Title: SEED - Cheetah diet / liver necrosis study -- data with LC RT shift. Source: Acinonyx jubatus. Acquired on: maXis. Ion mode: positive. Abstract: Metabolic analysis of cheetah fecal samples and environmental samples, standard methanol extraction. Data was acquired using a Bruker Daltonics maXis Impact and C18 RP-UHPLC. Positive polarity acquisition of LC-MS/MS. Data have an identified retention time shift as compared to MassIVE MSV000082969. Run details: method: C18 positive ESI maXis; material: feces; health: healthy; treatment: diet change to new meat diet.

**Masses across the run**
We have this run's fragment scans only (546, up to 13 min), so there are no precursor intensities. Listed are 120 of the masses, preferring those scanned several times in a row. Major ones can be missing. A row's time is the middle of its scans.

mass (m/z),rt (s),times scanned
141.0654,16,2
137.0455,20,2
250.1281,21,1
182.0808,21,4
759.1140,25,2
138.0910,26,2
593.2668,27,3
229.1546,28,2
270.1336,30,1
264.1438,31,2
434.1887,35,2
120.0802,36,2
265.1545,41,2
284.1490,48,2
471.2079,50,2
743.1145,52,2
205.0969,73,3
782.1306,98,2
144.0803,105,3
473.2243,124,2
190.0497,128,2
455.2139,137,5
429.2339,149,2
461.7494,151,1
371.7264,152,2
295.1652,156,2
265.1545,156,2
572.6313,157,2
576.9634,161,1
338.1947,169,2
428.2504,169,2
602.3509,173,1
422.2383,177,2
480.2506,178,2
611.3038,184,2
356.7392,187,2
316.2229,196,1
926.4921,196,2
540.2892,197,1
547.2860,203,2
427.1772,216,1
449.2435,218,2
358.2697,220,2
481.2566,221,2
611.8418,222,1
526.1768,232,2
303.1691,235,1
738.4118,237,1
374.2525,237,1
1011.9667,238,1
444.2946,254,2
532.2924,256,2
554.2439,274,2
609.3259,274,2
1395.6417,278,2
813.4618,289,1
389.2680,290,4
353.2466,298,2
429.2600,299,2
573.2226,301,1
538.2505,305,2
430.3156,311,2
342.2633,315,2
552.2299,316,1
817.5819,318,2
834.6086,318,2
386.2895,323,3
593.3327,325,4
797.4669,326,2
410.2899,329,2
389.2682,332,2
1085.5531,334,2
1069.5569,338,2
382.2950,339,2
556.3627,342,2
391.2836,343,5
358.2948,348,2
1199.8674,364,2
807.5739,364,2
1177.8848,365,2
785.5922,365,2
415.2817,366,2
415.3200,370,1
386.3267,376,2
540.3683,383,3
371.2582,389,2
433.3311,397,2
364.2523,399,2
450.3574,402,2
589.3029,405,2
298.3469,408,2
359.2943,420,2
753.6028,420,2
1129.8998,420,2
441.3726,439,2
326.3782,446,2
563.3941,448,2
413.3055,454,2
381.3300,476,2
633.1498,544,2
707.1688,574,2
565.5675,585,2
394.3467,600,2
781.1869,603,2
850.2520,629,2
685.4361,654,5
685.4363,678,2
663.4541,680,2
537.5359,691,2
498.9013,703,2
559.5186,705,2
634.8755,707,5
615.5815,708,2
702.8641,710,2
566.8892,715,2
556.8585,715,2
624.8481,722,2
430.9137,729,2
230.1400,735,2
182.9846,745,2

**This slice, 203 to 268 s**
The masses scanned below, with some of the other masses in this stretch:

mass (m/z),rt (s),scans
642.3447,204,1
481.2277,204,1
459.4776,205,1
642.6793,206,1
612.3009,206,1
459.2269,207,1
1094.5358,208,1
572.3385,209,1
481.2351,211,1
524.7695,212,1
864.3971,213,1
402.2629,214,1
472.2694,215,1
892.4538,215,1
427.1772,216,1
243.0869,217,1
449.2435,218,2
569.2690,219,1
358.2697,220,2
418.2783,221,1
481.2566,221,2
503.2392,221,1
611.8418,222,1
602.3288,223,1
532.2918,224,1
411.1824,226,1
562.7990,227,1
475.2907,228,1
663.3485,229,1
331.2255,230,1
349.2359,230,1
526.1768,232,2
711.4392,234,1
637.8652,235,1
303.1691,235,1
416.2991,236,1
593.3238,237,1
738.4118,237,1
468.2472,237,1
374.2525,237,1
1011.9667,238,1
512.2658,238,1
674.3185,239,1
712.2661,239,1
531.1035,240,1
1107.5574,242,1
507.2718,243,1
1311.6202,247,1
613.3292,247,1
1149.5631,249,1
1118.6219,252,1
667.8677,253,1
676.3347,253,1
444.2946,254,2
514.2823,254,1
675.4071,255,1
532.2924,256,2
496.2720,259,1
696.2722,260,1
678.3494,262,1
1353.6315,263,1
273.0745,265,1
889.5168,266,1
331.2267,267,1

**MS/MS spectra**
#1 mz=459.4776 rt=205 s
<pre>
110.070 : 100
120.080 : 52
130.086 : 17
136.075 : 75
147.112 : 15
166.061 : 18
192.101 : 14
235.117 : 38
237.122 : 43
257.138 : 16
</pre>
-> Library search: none. Formula: undetermined. By mass alone: 147.112 C6H15N2O2+, 120.080 C8H10N+, 110.070 C5H8N3+. Commonly read as 120.080 (phenylalanine immonium), 110.070 (histidine immonium), though other structures fit.

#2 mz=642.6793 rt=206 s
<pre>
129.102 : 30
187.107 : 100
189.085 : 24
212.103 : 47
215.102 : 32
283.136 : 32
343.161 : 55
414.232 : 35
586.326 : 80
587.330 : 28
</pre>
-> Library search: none. Formula: undetermined. By mass alone: 129.102 C6H13N2O+.

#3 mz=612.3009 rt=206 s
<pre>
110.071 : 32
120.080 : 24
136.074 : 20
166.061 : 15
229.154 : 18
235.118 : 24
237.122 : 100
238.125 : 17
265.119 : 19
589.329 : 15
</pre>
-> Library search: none. Formula: undetermined. By mass alone: 120.080 C8H10N+, 110.071 C5H8N3+. Commonly read as 120.080 (phenylalanine immonium), 110.071 (histidine immonium), though other structures fit.

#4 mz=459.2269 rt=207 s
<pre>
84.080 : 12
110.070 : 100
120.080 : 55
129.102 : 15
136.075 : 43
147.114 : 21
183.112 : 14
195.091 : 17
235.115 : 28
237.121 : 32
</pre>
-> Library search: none. Formula: undetermined. By mass alone: 129.102 C6H13N2O+, 120.080 C8H10N+, 110.070 C5H8N3+, 84.080 C5H10N+. Commonly read as 120.080 (phenylalanine immonium), 110.070 (histidine immonium), though other structures fit.

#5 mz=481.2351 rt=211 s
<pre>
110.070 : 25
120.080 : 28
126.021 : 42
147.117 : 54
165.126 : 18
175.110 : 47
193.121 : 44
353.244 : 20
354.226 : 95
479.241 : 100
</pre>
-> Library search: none. Formula: undetermined. By mass alone: 147.117 C11H15+, 120.080 C8H10N+, 110.070 C5H8N3+. Commonly read as 120.080 (phenylalanine immonium), 110.070 (histidine immonium), though other structures fit.

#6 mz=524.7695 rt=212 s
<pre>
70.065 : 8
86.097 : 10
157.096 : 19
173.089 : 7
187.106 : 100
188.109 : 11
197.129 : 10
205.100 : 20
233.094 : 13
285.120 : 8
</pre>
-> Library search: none. Formula: undetermined. By mass alone: 86.097 C5H12N+, 70.065 C4H8N+.

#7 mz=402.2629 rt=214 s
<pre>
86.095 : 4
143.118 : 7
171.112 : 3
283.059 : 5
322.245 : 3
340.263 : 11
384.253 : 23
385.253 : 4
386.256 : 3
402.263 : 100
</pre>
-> Ion formula probably C24H36NO4+. This scan alone may not settle the call.
Peak assignments: 340.263 C23H34NO+ (CH2O3 lost) | 384.253 C24H34NO3+ (H2O lost) | 402.263 C24H36NO4+ (precursor)
Possible structures for C24H35NO4 [M+H]+ (probability): Aspochalasin M, CC1=CC2C=C(C)C(C)C3C(CC(C)C)NC(=O)C23C(=O)CCC(O)C(=O)CC1: 0.09 | Aspochalasin P, CC1=CC2C=C(C)C(C)C3C(CC(C)C)NC(=O)C23C(=O)CCC(=O)C(O)CC1: 0.06 | Aspochalasin D, CC1=CC2C=C(C)C(C)C3C(CC(C)C)N=C(O)C23C(=O)C=CC(O)C(O)CC1: 0.06 | none of these: 0.79

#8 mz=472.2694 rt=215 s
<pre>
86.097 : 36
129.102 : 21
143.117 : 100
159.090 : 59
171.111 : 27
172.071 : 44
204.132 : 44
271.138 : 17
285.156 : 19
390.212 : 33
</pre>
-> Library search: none. Formula: undetermined. By mass alone: 172.071 C6H10N3O3+, 159.090 C10H11N2+, 86.097 C5H12N+. Commonly read as 159.090 (tryptophan immonium), 86.097 (leucine or isoleucine immonium), though other structures fit.

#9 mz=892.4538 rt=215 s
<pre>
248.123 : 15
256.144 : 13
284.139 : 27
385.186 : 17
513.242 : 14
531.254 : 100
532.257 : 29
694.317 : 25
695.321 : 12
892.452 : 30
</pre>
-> [M+H]+ of C44H61N9O11; probably CC(C)C(N)C(=O)NC(C(=O)NC(Cc1ccc(O)cc1)C(=O)N1CCCC1C(=O)NC(Cc1c[nH]c2ccccc12)C(=O)NC(C(=O)NC(CCC(N)=O)C(=O)O)C(C)O)C(C)C or a near isomer. Likely class: Polypeptides.
Peak assignments: 256.144 C15H18N3O+ | 284.139 C16H18N3O2+ | 892.452 C44H62N9O11+ (precursor)

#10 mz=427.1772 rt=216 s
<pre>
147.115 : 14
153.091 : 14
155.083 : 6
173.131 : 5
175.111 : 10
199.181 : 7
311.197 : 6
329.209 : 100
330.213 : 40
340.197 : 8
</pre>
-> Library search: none. Formula: undetermined. By mass alone: 147.115 C11H15+.

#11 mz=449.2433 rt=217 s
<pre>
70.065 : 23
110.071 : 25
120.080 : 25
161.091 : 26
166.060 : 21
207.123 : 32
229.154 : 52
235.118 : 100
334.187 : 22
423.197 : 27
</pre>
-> Reads as magnesium adduct ion (MgC17H37N4O8+).

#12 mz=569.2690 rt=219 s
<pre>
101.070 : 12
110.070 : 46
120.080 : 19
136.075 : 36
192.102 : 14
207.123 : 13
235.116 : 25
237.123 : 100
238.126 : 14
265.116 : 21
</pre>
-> Ion C26H38N6NaO7+, likely [M+Na]+ of C26H38N6O7; structure open. This ion alone may not settle the call.
Peak assignments: 101.070 C4H9N2O+ | 110.070 C5H8N3+ | 120.080 C8H10N+ | 136.075 C8H10NO+

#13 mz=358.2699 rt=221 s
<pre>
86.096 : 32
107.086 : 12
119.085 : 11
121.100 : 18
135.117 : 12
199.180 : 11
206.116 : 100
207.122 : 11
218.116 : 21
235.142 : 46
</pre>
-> Ion formula probably C18H36N3O4+.

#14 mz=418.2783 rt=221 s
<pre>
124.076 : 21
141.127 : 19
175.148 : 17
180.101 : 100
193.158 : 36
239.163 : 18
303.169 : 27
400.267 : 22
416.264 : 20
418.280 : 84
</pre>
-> Ion formula probably C21H40NO7+.
Peak assignments: 124.076 C7H10NO+ | 141.127 C9H17O+ | 175.148 C13H19+ | 180.101 C10H14NO2+ | 193.158 C13H21O+ | 239.163 C14H23O3+ (C7H17NO4 lost) | 400.267 C21H38NO6+ (H2O lost) | 418.280 C21H40NO7+ (precursor)

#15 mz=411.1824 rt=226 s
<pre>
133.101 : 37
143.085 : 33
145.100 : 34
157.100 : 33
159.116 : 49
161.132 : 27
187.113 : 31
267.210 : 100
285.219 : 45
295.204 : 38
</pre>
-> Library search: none. Formula: undetermined. By mass alone: 161.132 C12H17+, 159.116 C12H15+, 157.100 C12H13+, 145.100 C11H13+, 143.085 C11H11+, 133.101 C10H13+.

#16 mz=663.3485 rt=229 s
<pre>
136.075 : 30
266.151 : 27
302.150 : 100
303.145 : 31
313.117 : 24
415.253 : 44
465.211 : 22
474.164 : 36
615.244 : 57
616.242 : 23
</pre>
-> Tentatively Tynorphin, CC(C)C(N)C(=O)NC(C(=O)NC(Cc1ccc(O)cc1)C(=O)N1CCCC1C(=O)NC(Cc1c[nH]c2ccccc12)C(=O)O)C(C)C or a related isomer (C35H46N6O7, [M+H]+). This scan alone may not settle the call.
Peak assignments: 136.075 C8H10NO+ | 302.150 C16H20N3O3+ | 303.145 C15H19N4O3+ | 415.253 C19H35N4O6+ | 465.211 C25H29N4O5+ (C10H18N2O2 lost) | 474.164 C26H24N3O6+ (C9H23N3O lost)

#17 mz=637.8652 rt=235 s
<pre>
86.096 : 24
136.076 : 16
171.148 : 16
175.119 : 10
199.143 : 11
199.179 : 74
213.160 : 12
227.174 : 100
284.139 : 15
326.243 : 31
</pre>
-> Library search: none. Formula: undetermined. By mass alone: 136.076 C8H10NO+, 86.096 C5H12N+. Commonly read as 136.076 (tyrosine immonium), 86.096 (leucine or isoleucine immonium), though other structures fit.

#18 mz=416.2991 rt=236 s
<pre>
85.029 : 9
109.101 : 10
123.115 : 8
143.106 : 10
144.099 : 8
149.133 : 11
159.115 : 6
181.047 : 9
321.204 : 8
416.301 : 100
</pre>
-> Ion formula probably C22H42NO6+. This scan alone may not settle the call.

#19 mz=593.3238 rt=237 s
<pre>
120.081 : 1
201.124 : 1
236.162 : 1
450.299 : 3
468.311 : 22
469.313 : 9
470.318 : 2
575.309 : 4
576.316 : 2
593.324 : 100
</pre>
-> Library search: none. Formula: undetermined. By mass alone: 120.081 C8H10N+.

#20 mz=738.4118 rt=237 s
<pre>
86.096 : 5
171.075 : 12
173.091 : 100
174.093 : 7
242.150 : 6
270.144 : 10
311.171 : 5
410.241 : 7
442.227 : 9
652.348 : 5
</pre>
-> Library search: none. Formula: undetermined. By mass alone: 173.091 C7H13N2O3+, 171.075 C7H11N2O3+.

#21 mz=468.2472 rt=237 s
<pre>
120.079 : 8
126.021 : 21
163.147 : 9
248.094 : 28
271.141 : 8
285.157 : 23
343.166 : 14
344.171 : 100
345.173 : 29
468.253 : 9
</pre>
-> Ion formula probably C26H34N3O5+. Possibly formed in the source.
Peak assignments: 163.147 C12H19+ | 248.094 C16H12N2O+• | 285.157 C17H21N2O2+ (C9H13NO3 lost) | 343.166 C19H23N2O4+ (C7H11NO lost) | 344.171 C19H24N2O4+• | 468.253 C26H34N3O5+ (precursor)

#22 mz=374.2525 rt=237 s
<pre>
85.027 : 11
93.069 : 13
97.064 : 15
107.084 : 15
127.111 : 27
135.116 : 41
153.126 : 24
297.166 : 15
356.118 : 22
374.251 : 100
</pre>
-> The ion is C19H36NO6+. Likely class: Fatty Acyls. This scan alone may not settle the call.
Peak assignments: 85.027 C4H5O2+ | 93.069 C7H9+ | 97.064 C6H9O+ | 127.111 C8H15O+ | 135.116 C10H15+ | 153.126 C10H17O+ | 374.251 C19H36NO6+ (precursor)

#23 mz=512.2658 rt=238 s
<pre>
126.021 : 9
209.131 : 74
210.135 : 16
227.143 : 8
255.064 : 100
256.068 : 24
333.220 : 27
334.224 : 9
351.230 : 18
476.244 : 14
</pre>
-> Ion C26H42NO7S+, likely [M+H]+ of C26H41NO7S; structure open. Likely class: Steroids and steroid derivatives.
Peak assignments: 126.021 C2H8NO3S+ | 209.131 C16H17+ | 227.143 C16H19O+ | 255.064 C15H11O4+ | 333.220 C24H29O+ | 351.230 C24H31O2+ | 476.244 C26H38NO5S+ (2 H2O lost)
Possible structures for C26H41NO7S [M+H]+ (probability): CC(CCC(=O)NCCS(=O)(=O)O)C1CCC2C3C(O)CC4=CC(=O)CCC4(C)C3CC(O)C12C (in silico): 0.13 | none of these: 0.87

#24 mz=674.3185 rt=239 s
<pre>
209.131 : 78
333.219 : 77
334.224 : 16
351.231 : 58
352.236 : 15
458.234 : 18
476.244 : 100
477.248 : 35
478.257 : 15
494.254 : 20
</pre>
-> Ion formula probably C32H52NO12S+.
Peak assignments: 209.131 C16H17+ | 333.219 C24H29O+ | 351.231 C24H31O2+ | 478.257 C29H36NO5+ | 494.254 C26H40NO6S+ (C6H12O6 lost)
Possible structures for C32H51NO12S [M+H]+ (probability): CC(CCC(=O)NCCS(=O)(=O)O)C1CCC2C3C(O)CC4=CC(=O)CCC4(C)C3CC(OC3OC(CO)C(O)C(O)C3O)C12C (in silico): 0.08 | CC(CCC(=O)NCCS(=O)(=O)O)C1CCC2C3C(OC4OC(CO)C(O)C(O)C4O)CC4=CC(=O)CCC4(C)C3CC(O)C12C (in silico): 0.04 | none of these: 0.88

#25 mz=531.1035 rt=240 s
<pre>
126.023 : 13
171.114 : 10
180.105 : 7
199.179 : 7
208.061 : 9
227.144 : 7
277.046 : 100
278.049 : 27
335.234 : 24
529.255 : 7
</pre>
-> The ion is C30H20NaO8+. This scan alone may not settle the call.
Peak assignments: 277.046 C15H10NaO4+

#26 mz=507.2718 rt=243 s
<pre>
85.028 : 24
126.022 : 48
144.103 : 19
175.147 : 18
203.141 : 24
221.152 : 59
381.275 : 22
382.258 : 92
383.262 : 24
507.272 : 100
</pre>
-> Ion formula probably C23H43N2O8S+.
Peak assignments: 85.028 C4H5O2+ | 126.022 C2H8NO3S+ | 175.147 C13H19+ | 203.141 C14H19O+ | 221.152 C14H21O2+ | 382.258 C21H36NO5+ (C2H7NO3S lost) | 507.272 C23H43N2O8S+ (precursor)

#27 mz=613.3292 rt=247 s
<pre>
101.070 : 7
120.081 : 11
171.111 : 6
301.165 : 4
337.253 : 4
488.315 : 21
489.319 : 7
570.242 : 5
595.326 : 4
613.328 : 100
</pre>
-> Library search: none. Formula: undetermined. By mass alone: 120.081 C8H10N+, 101.070 C4H9N2O+. Commonly read as 120.081 (phenylalanine immonium), though other structures fit.

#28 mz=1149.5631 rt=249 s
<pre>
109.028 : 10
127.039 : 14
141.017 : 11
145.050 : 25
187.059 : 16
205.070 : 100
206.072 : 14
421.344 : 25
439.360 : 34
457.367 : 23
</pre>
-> Tentatively CC(=O)OC1C(OC2OC(C)C(O)C(O)C2O)C(C)(C)CC2C3=CCC4C5(C)CCC(OC6OC(C(=O)O)C(O)C(OC7OC(CO)C(O)C7O)C6OC6OC(CO)C(O)C(O)C6O)C(C)(C)C5CCC4(C)C3(C)CC(O)C21CO or a related isomer (C55H88O25, [M+H]+).
Peak assignments: 109.028 C6H5O2+ | 127.039 C6H7O3+ | 141.017 C6H5O4+ | 145.050 C6H9O4+ | 187.059 C8H11O5+ | 205.070 C8H13O6+ | 421.344 C30H45O+ | 457.367 C30H49O3+

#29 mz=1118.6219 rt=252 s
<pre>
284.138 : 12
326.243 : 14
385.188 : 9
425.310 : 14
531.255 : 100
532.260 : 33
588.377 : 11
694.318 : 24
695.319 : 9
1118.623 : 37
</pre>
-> Ion formula probably C56H84N11O13+. Some main peaks are unassigned, so the spectrum may be mixed.

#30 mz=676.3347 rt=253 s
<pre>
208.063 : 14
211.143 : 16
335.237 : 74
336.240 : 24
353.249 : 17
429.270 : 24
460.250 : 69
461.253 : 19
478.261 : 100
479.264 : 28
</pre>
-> Ion C32H54NO12S+, likely [M+H]+ of C32H53NO12S; structure open. Likely class: Steroids and steroid derivatives.
Peak assignments: 208.063 C7H14NO4S+ | 335.237 C24H31O+ | 353.249 C21H37O2S+

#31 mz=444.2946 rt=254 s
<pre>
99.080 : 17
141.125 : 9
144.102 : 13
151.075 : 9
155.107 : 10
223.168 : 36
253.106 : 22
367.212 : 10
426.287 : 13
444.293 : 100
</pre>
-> Ion formula probably C23H42NO7+.
Peak assignments: 99.080 C6H11O+ | 144.102 C7H14NO2+ | 151.075 C9H11O2+ | 223.168 C14H23O2+ | 367.212 C20H31O6+

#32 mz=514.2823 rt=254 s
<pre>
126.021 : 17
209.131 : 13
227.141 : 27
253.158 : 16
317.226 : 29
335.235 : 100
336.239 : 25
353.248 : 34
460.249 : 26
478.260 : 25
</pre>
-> [M+H]+ of C26H43NO7S; best candidate, uncertain: 7-oxo-taurodeoxycholate, CC(CCC(=O)NCCS(=O)(=O)O)C1CCC2C3C(=O)CC4CC(O)CCC4(C)C3CC(O)C12C.
Peak assignments: 126.021 C2H8NO3S+ | 209.131 C16H17+ | 227.141 C16H19O+ | 253.158 C18H21O+ | 317.226 C24H29+ | 335.235 C24H31O+ | 460.249 C26H38NO4S+ (3 H2O lost) | 478.260 C26H40NO5S+ (2 H2O lost)
Possible structures for C26H43NO7S [M+H]+ (probability): 7-oxo-taurodeoxycholate, CC(CCC(=O)NCCS(=O)(=O)O)C1CCC2C3C(=O)CC4CC(O)CCC4(C)C3CC(O)C12C: 0.70 | none of these: 0.30

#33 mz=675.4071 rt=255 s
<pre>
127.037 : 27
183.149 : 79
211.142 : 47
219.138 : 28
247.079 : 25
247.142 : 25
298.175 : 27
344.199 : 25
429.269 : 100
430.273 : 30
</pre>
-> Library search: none. Formula: undetermined.

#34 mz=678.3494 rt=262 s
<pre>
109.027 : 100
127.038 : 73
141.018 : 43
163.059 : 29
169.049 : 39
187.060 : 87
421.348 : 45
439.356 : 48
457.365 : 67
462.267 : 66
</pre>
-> Tentatively CC(CCC(=O)NCCS(=O)(=O)O)C1CCC2C3C(O)CC4CC(OC5OC(CO)C(O)C(O)C5O)CCC4(C)C3CC(O)C12C or a related isomer (C32H55NO12S, [M+H]+). Likely class: Steroids and steroid derivatives. This scan alone may not settle the call.
Peak assignments: 109.027 C6H5O2+ | 127.038 C6H7O3+ | 141.018 C6H5O4+ | 163.059 C6H11O5+ | 169.049 C8H9O4+ | 187.060 C8H11O5+ | 421.348 C27H49OS+ | 439.356 C30H47O2+ | 457.365 C30H49O3+ | 462.267 C22H40NO9+
Possible structures for C32H55NO12S [M+H]+ (probability): CC(CCC(=O)NCCS(=O)(=O)O)C1CCC2C3C(O)CC4CC(OC5OC(CO)C(O)C(O)C5O)CCC4(C)C3CC(O)C12C: 0.31 | none of these: 0.69

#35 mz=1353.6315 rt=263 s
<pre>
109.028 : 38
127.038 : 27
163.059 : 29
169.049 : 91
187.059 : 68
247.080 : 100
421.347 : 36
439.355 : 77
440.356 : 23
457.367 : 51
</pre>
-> Ion formula probably C63H101O31+.
Peak assignments: 109.028 C6H5O2+ | 127.038 C6H7O3+ | 163.059 C6H11O5+ | 169.049 C8H9O4+ | 187.059 C8H11O5+ | 247.080 C10H15O7+ | 421.347 C30H45O+ | 439.355 C30H47O2+ | 457.367 C30H49O3+

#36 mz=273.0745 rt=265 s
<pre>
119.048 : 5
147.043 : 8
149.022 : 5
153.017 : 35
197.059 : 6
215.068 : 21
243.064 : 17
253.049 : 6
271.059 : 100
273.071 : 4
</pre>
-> Ion C15H13O5+, likely [M+H]+ of C15H12O5; structure open.

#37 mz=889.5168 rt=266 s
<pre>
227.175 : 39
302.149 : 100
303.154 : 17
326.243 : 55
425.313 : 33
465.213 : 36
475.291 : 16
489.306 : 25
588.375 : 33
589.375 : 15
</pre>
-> Tentatively CC(C)CC(N)C(=O)NC(CC(C)C)C(=O)NC(C(=O)NC(C(=O)NC(Cc1ccc(O)cc1)C(=O)N1CCCC1C(=O)NC(Cc1c[nH]c2ccccc12)C(=O)O)C(C)C)C(C)C or a related isomer (C47H68N8O9, [M+H]+).
Peak assignments: 227.175 C12H23N2O2+ | 302.149 C16H20N3O3+ | 326.243 C17H32N3O3+

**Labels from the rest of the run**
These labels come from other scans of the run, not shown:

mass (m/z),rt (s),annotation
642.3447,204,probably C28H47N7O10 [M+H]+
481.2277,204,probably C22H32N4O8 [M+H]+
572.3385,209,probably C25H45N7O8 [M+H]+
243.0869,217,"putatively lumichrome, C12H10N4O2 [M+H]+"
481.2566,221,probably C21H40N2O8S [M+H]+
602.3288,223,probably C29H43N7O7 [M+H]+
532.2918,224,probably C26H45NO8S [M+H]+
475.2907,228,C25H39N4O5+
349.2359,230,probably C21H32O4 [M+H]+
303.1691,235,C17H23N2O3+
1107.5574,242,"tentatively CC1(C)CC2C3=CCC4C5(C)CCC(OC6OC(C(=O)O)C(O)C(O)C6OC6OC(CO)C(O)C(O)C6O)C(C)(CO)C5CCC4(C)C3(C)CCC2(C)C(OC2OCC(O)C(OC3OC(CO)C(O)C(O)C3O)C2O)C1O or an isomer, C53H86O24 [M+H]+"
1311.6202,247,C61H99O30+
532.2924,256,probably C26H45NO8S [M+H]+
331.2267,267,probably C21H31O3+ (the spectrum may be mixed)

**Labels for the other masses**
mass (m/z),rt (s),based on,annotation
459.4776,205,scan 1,unknown
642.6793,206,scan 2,unknown
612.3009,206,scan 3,unknown
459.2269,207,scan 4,unknown
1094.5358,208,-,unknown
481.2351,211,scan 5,unknown
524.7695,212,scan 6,unknown
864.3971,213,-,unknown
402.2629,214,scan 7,tentatively C24H36NO4+
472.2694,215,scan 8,unknown
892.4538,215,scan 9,"likely CC(C)C(N)C(=O)NC(C(=O)NC(Cc1ccc(O)cc1)C(=O)N1CCCC1C(=O)NC(Cc1c[nH]c2ccccc12)C(=O)NC(C(=O)NC(CCC(N)=O)C(=O)O)C(C)O)C(C)C or an isomer, C44H61N9O11 [M+H]+"
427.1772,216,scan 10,unknown
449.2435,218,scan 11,probably a magnesium adduct ion
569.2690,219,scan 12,probably C26H38N6O7 [M+Na]+
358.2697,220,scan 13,tentatively C18H36N3O4+
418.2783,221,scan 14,tentatively C21H40NO7+
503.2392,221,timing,probably [M+Na]+ of the molecule that gives 481.2566 (C21H40N2O8S)
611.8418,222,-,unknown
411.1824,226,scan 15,unknown
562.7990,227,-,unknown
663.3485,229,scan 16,"tentatively Tynorphin or an isomer, C35H46N6O7 [M+H]+"
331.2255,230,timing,probably [M+H-H2O]+ of the molecule that gives 349.2359 (C21H32O4)
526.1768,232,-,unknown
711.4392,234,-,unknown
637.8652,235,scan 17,unknown
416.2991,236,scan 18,tentatively C22H42NO6+
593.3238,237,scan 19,unknown
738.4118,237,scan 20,unknown
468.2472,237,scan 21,tentatively C26H34N3O5+
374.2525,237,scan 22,probably C19H36NO6+
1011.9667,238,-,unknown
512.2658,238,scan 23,probably C26H41NO7S [M+H]+
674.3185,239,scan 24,tentatively C32H52NO12S+
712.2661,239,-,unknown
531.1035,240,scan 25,probably C30H20NaO8+
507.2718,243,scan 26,tentatively C23H43N2O8S+
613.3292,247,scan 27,unknown
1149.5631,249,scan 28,"tentatively CC(=O)OC1C(OC2OC(C)C(O)C(O)C2O)C(C)(C)CC2C3=CCC4C5(C)CCC(OC6OC(C(=O)O)C(O)C(OC7OC(CO)C(O)C7O)C6OC6OC(CO)C(O)C(O)C6O)C(C)(C)C5CCC4(C)C3(C)CC(O)C21CO or an isomer, C55H88O25 [M+H]+"
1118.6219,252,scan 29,tentatively C56H84N11O13+ (the spectrum may be mixed)
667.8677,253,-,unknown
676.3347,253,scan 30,probably C32H53NO12S [M+H]+
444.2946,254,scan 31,tentatively C23H42NO7+
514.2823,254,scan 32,"tentatively 7-oxo-taurodeoxycholate, C26H43NO7S [M+H]+"
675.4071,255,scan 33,unknown
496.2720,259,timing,probably [M+H-H2O]+ of the molecule that gives 514.2823 (tentatively 7-oxo-taurodeoxycholate)
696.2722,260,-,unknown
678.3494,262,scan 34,"tentatively CC(CCC(=O)NCCS(=O)(=O)O)C1CCC2C3C(O)CC4CC(OC5OC(CO)C(O)C(O)C5O)CCC4(C)C3CC(O)C12C or an isomer, C32H55NO12S [M+H]+"
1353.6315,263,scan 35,tentatively C63H101O31+
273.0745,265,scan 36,probably C15H12O5 [M+H]+
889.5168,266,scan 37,"tentatively CC(C)CC(N)C(=O)NC(CC(C)C)C(=O)NC(C(=O)NC(C(=O)NC(Cc1ccc(O)cc1)C(=O)N1CCCC1C(=O)NC(Cc1c[nH]c2ccccc12)C(=O)O)C(C)C)C(C)C or an isomer, C47H68N8O9 [M+H]+"

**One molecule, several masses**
- At 221 s, 2 masses probably come from one molecule, C21H40N2O8S: 481.2566 [M+H]+ and 503.2392 [M+Na]+.
- At 230 s, 2 masses probably come from one molecule, C21H32O4: 349.2359 [M+H]+ and 331.2255 [M+H-H2O]+.
- At 254 s, 2 masses probably come from one molecule, tentatively 7-oxo-taurodeoxycholate (C26H43NO7S): 514.2823 [M+H]+ and 496.2720 [M+H-H2O]+.